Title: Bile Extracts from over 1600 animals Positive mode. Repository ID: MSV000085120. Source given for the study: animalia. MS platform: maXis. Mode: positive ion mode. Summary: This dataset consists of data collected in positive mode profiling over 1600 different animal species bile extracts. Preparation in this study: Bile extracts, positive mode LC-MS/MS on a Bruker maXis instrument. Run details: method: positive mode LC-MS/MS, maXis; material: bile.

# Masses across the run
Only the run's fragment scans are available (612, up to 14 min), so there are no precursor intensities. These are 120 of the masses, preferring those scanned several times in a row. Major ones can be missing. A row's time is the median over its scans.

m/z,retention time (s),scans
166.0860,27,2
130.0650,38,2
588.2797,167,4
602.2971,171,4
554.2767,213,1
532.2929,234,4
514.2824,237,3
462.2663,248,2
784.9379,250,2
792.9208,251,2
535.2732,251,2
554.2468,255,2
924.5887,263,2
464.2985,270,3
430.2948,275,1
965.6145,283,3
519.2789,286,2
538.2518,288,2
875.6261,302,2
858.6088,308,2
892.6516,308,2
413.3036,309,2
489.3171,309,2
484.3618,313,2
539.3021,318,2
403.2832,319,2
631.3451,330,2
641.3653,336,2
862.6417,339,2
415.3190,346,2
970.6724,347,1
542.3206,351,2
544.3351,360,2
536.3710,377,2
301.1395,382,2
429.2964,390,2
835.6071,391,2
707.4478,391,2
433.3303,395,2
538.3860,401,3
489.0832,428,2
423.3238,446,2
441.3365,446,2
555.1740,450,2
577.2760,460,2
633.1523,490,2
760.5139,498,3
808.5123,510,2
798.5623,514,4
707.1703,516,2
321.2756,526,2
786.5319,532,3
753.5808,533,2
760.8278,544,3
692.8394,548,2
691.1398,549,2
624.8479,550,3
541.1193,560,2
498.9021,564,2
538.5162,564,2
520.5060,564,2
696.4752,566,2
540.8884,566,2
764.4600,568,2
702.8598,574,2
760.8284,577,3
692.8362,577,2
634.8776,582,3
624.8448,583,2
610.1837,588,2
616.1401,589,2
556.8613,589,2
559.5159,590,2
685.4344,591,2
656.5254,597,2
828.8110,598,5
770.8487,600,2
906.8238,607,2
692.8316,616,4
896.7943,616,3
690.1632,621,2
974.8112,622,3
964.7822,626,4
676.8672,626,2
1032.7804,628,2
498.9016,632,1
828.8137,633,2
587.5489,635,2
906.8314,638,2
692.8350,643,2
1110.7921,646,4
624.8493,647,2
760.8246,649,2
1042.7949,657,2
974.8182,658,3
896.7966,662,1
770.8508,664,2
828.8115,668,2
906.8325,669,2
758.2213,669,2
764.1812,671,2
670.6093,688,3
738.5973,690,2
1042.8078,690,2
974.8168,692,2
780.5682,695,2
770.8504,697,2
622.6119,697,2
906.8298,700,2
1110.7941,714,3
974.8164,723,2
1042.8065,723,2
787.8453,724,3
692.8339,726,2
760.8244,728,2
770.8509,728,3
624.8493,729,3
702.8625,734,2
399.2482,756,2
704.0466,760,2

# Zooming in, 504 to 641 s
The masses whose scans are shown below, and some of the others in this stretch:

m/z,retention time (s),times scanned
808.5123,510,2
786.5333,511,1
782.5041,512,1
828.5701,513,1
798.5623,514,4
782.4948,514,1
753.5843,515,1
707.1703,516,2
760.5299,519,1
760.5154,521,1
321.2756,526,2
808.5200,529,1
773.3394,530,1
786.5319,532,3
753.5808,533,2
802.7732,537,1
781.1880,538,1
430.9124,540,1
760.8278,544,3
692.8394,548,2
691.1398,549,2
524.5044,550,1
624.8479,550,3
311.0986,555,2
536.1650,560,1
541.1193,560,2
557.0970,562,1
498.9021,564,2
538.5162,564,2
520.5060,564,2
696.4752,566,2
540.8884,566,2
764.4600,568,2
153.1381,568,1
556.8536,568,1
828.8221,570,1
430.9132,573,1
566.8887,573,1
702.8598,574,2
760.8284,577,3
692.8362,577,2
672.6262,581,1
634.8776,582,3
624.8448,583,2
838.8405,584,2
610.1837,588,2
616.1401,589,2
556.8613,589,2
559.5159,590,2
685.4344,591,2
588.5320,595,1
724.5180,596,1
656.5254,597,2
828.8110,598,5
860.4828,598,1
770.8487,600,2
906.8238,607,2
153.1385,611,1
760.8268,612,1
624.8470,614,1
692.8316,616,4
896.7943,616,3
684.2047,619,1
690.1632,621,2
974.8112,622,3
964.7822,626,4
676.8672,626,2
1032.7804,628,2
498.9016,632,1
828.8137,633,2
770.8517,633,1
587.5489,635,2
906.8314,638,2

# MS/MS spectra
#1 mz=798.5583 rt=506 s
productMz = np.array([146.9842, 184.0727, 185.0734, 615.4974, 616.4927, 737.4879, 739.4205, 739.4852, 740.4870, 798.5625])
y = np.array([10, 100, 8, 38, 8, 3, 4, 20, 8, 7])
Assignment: Probably PC 36:4;O, C44H80NO9P, as [M+H]+. A better scan would help confirm this.
Peaks:
798.5625: C44H81NO9P+ precursor
739.4852: C41H72O9P+ (loss of C3H9N)
616.4927: C38H66NO5+ (loss of C6H15O4P)
615.4974: C39H67O5+ (loss of C5H14NO4P)
184.0727: C5H15NO4P+
146.9842: C4H4O4P+

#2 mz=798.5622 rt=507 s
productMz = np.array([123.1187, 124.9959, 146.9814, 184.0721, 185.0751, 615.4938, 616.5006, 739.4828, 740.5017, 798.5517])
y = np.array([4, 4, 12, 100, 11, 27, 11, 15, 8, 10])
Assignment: C44H81NO9P+; most likely C44H80NO9P as [M+H]+. No structure assigned. A better scan would help confirm this.
Peaks:
184.0721: C5H15NO4P+

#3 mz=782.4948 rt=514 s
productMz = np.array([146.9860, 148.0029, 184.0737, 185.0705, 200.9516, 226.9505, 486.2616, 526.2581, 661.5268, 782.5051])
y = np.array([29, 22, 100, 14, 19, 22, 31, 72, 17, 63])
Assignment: A weak lead: PC 34:5;O3, C42H74NO11P, [M+H-H2O]+.
Peaks:
782.5051: C42H73NO10P+ precursor
526.2581: C26H41NO8P+
486.2616: C24H41NO7P+
184.0737: C5H15NO4P+

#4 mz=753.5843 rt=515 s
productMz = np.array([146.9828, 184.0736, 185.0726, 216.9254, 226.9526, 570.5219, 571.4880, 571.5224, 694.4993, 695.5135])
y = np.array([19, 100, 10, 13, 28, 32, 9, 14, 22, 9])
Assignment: Tentative composition C41H83N2NaO6P+. A better scan would help confirm this.
Peaks:
695.5135: C37H73N2NaO6P+ (loss of C4H10)

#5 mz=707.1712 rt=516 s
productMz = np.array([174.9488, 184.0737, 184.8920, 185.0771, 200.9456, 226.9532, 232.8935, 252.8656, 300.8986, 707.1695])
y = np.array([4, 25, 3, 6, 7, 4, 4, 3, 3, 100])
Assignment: Likely siloxane background ion. A better scan would help confirm this.

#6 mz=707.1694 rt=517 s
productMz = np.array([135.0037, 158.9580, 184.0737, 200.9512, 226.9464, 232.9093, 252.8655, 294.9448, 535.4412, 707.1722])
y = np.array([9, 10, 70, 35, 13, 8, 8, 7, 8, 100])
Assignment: Likely siloxane background ion. A better scan would help confirm this.

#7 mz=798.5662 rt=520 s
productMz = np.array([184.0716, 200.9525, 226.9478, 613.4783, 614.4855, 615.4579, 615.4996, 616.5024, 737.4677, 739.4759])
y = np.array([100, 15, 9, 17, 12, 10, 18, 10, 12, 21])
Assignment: Tentative composition C44H81NO9P+.
Peaks:
615.4996: C39H67O5+ (loss of C5H14NO4P)

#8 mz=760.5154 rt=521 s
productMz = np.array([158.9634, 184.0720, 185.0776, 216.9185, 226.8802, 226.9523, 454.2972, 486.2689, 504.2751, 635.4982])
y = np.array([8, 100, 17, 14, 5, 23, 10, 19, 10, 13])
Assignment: Probably PS 34:2, C40H74NO10P, as [M+H]+. A better scan would help confirm this.
Peaks:
635.4982: C35H72O7P+ (loss of C5H3NO3)
504.2751: C24H43NO8P+
184.0720: C5H15NO4P+

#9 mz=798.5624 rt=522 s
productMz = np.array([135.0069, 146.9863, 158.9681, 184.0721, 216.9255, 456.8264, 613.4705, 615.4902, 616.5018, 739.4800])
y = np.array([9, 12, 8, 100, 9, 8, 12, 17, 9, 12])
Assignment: Probably PC 36:4;O, C44H80NO9P, as [M+H]+.
Peaks:
615.4902: C39H68O3P+ (loss of C5H13NO6)
184.0721: C5H15NO4P+
158.9681: CH4O7P+

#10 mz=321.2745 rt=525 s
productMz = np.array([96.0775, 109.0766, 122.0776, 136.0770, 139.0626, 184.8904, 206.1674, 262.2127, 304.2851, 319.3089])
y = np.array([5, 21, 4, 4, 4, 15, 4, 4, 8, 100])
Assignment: Tentative composition C19H38NaO2+. Another ion of the same compound would help confirm this. Some main peaks are unassigned, so the spectrum may be mixed.

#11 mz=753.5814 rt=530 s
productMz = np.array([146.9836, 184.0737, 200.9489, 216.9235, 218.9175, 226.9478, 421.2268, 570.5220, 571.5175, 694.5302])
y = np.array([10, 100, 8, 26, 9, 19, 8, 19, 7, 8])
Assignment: Tentative composition C41H83N2NaO6P+. A better scan would help confirm this.
Peaks:
146.9836: C4H4O4P+

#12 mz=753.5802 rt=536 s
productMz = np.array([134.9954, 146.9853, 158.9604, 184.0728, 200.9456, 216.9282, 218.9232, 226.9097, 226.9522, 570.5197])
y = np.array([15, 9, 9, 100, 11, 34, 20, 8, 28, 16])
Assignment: Tentative composition C41H83N2NaO6P+. A better scan would help confirm this.
Peaks:
146.9853: C4H4O4P+
134.9954: C2H4N2O3P+

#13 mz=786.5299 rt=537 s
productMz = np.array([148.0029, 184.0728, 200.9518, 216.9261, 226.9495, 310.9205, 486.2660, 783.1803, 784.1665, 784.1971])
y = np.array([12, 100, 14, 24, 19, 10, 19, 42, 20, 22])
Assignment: Tentative composition C42H77NO10P+.
Peaks:
184.0728: C5H15NO4P+

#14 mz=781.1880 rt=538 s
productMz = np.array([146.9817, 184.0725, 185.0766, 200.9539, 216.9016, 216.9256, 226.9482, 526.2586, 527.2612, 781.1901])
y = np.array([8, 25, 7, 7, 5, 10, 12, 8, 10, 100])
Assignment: Likely siloxane background ion. A better scan would help confirm this.

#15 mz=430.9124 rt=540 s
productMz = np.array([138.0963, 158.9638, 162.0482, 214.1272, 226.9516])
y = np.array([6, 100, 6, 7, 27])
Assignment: Likely salt cluster ion.

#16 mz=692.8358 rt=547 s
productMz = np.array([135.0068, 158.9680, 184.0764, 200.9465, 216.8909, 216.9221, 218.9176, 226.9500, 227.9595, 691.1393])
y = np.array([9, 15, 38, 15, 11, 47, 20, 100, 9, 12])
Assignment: Likely inorganic or metal-containing ion.

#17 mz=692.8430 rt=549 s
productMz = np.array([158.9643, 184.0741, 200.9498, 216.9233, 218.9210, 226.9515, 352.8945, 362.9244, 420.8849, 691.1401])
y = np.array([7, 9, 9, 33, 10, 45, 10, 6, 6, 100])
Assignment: Likely inorganic or metal-containing ion.

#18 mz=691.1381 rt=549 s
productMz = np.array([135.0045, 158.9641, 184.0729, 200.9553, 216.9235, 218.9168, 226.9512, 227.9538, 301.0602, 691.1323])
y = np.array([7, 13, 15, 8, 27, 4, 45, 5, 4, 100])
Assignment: Likely inorganic or metal-containing ion. A better scan would help confirm this.

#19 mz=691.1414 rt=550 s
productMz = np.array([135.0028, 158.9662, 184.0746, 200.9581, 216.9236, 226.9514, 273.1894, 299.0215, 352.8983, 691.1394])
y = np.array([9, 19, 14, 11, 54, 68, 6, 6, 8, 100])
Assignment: Likely inorganic or metal-containing ion.

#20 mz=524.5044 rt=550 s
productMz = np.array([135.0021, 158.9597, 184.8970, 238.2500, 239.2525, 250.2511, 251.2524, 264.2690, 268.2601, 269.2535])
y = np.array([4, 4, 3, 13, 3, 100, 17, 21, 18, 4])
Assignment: A weak lead: Cer 33:1;O2, C33H65NO3, [M+H]+. A better scan would help confirm this.
Peaks:
264.2690: C18H34N+
250.2511: C17H32N+

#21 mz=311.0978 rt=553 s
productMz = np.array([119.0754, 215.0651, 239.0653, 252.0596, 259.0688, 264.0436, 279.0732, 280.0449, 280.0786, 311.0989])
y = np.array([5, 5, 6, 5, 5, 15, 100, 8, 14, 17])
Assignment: [M+H]+ of C15H13F3N2O2; best candidate, uncertain: COC(=O)c1cccnc1Nc1cccc(C(F)(F)F)c1C.
Possible structures for C15H13F3N2O2 [M+H]+ (probability):
COC(=O)c1cccnc1Nc1cccc(C(F)(F)F)c1C (0.66)
something else (0.34)
Peaks:
311.0989: C15H14F3N2O2+ precursor
279.0732: C14H10F3N2O+ (loss of CH4O)
215.0651: C14H9F2+ (loss of CH5FN2O2)

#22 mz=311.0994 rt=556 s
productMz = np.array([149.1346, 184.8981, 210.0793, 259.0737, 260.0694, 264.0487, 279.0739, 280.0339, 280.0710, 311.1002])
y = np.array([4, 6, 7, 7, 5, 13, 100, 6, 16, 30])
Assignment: [M+H]+ of C15H13F3N2O2; best candidate, uncertain: COC(=O)c1cccnc1Nc1cccc(C(F)(F)F)c1C.
Possible structures for C15H13F3N2O2 [M+H]+ (probability):
COC(=O)c1cccnc1Nc1cccc(C(F)(F)F)c1C (0.69)
something else (0.31)
Peaks:
311.1002: C15H14F3N2O2+ precursor
279.0739: C14H10F3N2O+ (loss of CH4O)

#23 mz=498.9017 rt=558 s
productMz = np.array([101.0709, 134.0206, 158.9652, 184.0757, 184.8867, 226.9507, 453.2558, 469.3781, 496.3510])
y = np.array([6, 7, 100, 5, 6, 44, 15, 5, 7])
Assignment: Likely salt cluster ion.

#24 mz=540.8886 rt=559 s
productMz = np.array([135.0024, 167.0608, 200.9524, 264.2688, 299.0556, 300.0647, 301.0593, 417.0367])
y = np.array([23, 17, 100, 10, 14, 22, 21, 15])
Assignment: Likely inorganic or metal-containing ion. A better scan would help confirm this.

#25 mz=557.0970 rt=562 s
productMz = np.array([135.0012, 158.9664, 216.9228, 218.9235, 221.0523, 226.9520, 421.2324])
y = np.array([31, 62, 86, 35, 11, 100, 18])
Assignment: Likely inorganic or metal-containing ion.

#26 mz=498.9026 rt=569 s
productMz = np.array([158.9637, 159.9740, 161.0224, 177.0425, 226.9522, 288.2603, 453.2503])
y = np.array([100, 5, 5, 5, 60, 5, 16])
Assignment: Likely salt cluster ion.

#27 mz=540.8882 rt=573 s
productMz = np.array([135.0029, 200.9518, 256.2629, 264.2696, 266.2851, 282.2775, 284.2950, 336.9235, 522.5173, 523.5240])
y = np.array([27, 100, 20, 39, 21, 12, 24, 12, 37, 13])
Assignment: Likely inorganic or metal-containing ion. A better scan would help confirm this.

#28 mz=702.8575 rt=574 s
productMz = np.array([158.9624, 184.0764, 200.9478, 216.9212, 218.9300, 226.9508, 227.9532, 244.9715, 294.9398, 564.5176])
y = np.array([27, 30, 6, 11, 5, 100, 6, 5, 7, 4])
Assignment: Probably not a sample metabolite as such: salt cluster ion, C7H14O21P2Na9+. A better scan would help confirm this.

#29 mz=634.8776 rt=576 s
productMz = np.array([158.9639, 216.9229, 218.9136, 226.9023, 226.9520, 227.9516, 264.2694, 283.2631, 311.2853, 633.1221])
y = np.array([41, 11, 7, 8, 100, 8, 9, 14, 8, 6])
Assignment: Likely salt cluster ion.

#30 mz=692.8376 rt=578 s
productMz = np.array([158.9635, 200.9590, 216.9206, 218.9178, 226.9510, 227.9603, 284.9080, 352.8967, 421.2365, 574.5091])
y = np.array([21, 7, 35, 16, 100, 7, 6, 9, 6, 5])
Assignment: Likely inorganic or metal-containing ion.

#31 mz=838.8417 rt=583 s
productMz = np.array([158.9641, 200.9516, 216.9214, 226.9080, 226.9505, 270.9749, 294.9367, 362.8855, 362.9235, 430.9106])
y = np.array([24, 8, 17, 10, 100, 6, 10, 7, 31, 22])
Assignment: Likely salt cluster ion.

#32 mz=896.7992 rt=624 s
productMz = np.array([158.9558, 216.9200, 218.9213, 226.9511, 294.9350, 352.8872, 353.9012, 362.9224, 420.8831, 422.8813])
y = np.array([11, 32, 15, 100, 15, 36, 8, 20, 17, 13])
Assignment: Probably not a sample metabolite as such: salt cluster ion, C12H12O24ClNa14+. A better scan would help confirm this.

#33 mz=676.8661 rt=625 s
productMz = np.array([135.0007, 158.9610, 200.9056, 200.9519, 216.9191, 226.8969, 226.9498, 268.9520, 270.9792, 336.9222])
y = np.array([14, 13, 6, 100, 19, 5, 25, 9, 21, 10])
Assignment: Likely inorganic or metal-containing ion.

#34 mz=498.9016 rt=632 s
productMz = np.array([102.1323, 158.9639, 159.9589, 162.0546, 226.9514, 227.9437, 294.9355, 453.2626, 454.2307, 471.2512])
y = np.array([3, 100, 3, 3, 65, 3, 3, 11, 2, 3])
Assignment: Likely salt cluster ion.

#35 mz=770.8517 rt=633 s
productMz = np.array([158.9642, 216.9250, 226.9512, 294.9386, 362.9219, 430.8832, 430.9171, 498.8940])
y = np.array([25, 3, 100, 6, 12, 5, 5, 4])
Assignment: Likely salt cluster ion.

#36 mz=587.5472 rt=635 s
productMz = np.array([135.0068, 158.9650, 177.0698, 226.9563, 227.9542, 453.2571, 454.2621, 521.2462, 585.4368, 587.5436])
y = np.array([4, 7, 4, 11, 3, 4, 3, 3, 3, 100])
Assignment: Likely inorganic or metal-containing ion. A better scan would help confirm this.

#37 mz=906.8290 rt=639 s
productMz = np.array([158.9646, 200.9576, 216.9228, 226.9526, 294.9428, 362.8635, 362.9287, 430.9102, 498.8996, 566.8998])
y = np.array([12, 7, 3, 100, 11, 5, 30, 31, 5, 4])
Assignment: Likely salt cluster ion.

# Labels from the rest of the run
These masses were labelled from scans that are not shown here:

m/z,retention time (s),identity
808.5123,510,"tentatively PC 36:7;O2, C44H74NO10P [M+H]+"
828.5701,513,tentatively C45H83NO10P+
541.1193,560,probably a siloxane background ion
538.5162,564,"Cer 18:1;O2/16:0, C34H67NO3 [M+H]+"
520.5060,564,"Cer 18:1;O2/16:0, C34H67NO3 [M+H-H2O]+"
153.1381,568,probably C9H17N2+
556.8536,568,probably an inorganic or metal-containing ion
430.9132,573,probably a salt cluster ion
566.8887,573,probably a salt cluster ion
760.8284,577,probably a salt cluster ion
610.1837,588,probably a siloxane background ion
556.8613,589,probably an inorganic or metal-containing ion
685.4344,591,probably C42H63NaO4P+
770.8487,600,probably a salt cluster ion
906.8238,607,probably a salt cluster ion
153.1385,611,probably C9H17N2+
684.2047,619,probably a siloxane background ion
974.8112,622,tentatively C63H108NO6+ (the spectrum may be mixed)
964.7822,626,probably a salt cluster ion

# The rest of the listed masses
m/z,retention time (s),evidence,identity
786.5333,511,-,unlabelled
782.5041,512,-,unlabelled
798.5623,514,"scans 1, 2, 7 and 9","likely PC 36:4;O, C44H80NO9P [M+H]+"
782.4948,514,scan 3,"tentatively PC 34:5;O3, C42H74NO11P [M+H-H2O]+"
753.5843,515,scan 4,tentatively C41H83N2NaO6P+
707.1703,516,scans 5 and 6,probably a siloxane background ion
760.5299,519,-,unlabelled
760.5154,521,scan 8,"likely PS 34:2, C40H74NO10P [M+H]+"
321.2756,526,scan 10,tentatively C19H38NaO2+ (the spectrum may be mixed)
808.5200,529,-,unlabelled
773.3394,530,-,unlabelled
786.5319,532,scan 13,tentatively C42H77NO10P+
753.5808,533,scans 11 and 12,tentatively C41H83N2NaO6P+
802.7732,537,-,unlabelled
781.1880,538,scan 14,probably a siloxane background ion
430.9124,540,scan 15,probably a salt cluster ion
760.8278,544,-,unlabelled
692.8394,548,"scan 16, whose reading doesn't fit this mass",unlabelled
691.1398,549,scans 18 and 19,probably an inorganic or metal-containing ion
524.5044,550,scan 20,"tentatively Cer 33:1;O2, C33H65NO3 [M+H]+"
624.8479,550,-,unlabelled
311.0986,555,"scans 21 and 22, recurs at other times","tentatively COC(=O)c1cccnc1Nc1cccc(C(F)(F)F)c1C, C15H13F3N2O2 [M+H]+ (perhaps background, or a peak's tail)"
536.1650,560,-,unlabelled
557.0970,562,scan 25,probably an inorganic or metal-containing ion
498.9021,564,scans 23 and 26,probably a salt cluster ion
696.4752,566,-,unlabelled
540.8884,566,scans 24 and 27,probably an inorganic or metal-containing ion
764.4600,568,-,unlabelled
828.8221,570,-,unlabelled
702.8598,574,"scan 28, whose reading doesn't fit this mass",unlabelled
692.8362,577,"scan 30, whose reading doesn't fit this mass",unlabelled
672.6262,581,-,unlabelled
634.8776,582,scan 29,probably a salt cluster ion
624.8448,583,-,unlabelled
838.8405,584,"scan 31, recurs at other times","probably a salt cluster ion (perhaps background, or a peak's tail)"
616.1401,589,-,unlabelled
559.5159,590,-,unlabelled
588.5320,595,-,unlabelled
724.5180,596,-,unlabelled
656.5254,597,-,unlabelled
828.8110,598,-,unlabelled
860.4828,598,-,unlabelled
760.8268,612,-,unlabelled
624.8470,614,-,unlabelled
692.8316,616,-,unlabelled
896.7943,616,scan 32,probably a salt cluster ion
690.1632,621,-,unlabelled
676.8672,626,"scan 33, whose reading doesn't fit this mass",unlabelled
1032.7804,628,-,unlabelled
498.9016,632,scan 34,probably a salt cluster ion
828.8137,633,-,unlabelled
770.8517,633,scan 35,probably a salt cluster ion
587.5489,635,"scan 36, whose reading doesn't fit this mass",unlabelled
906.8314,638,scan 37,probably a salt cluster ion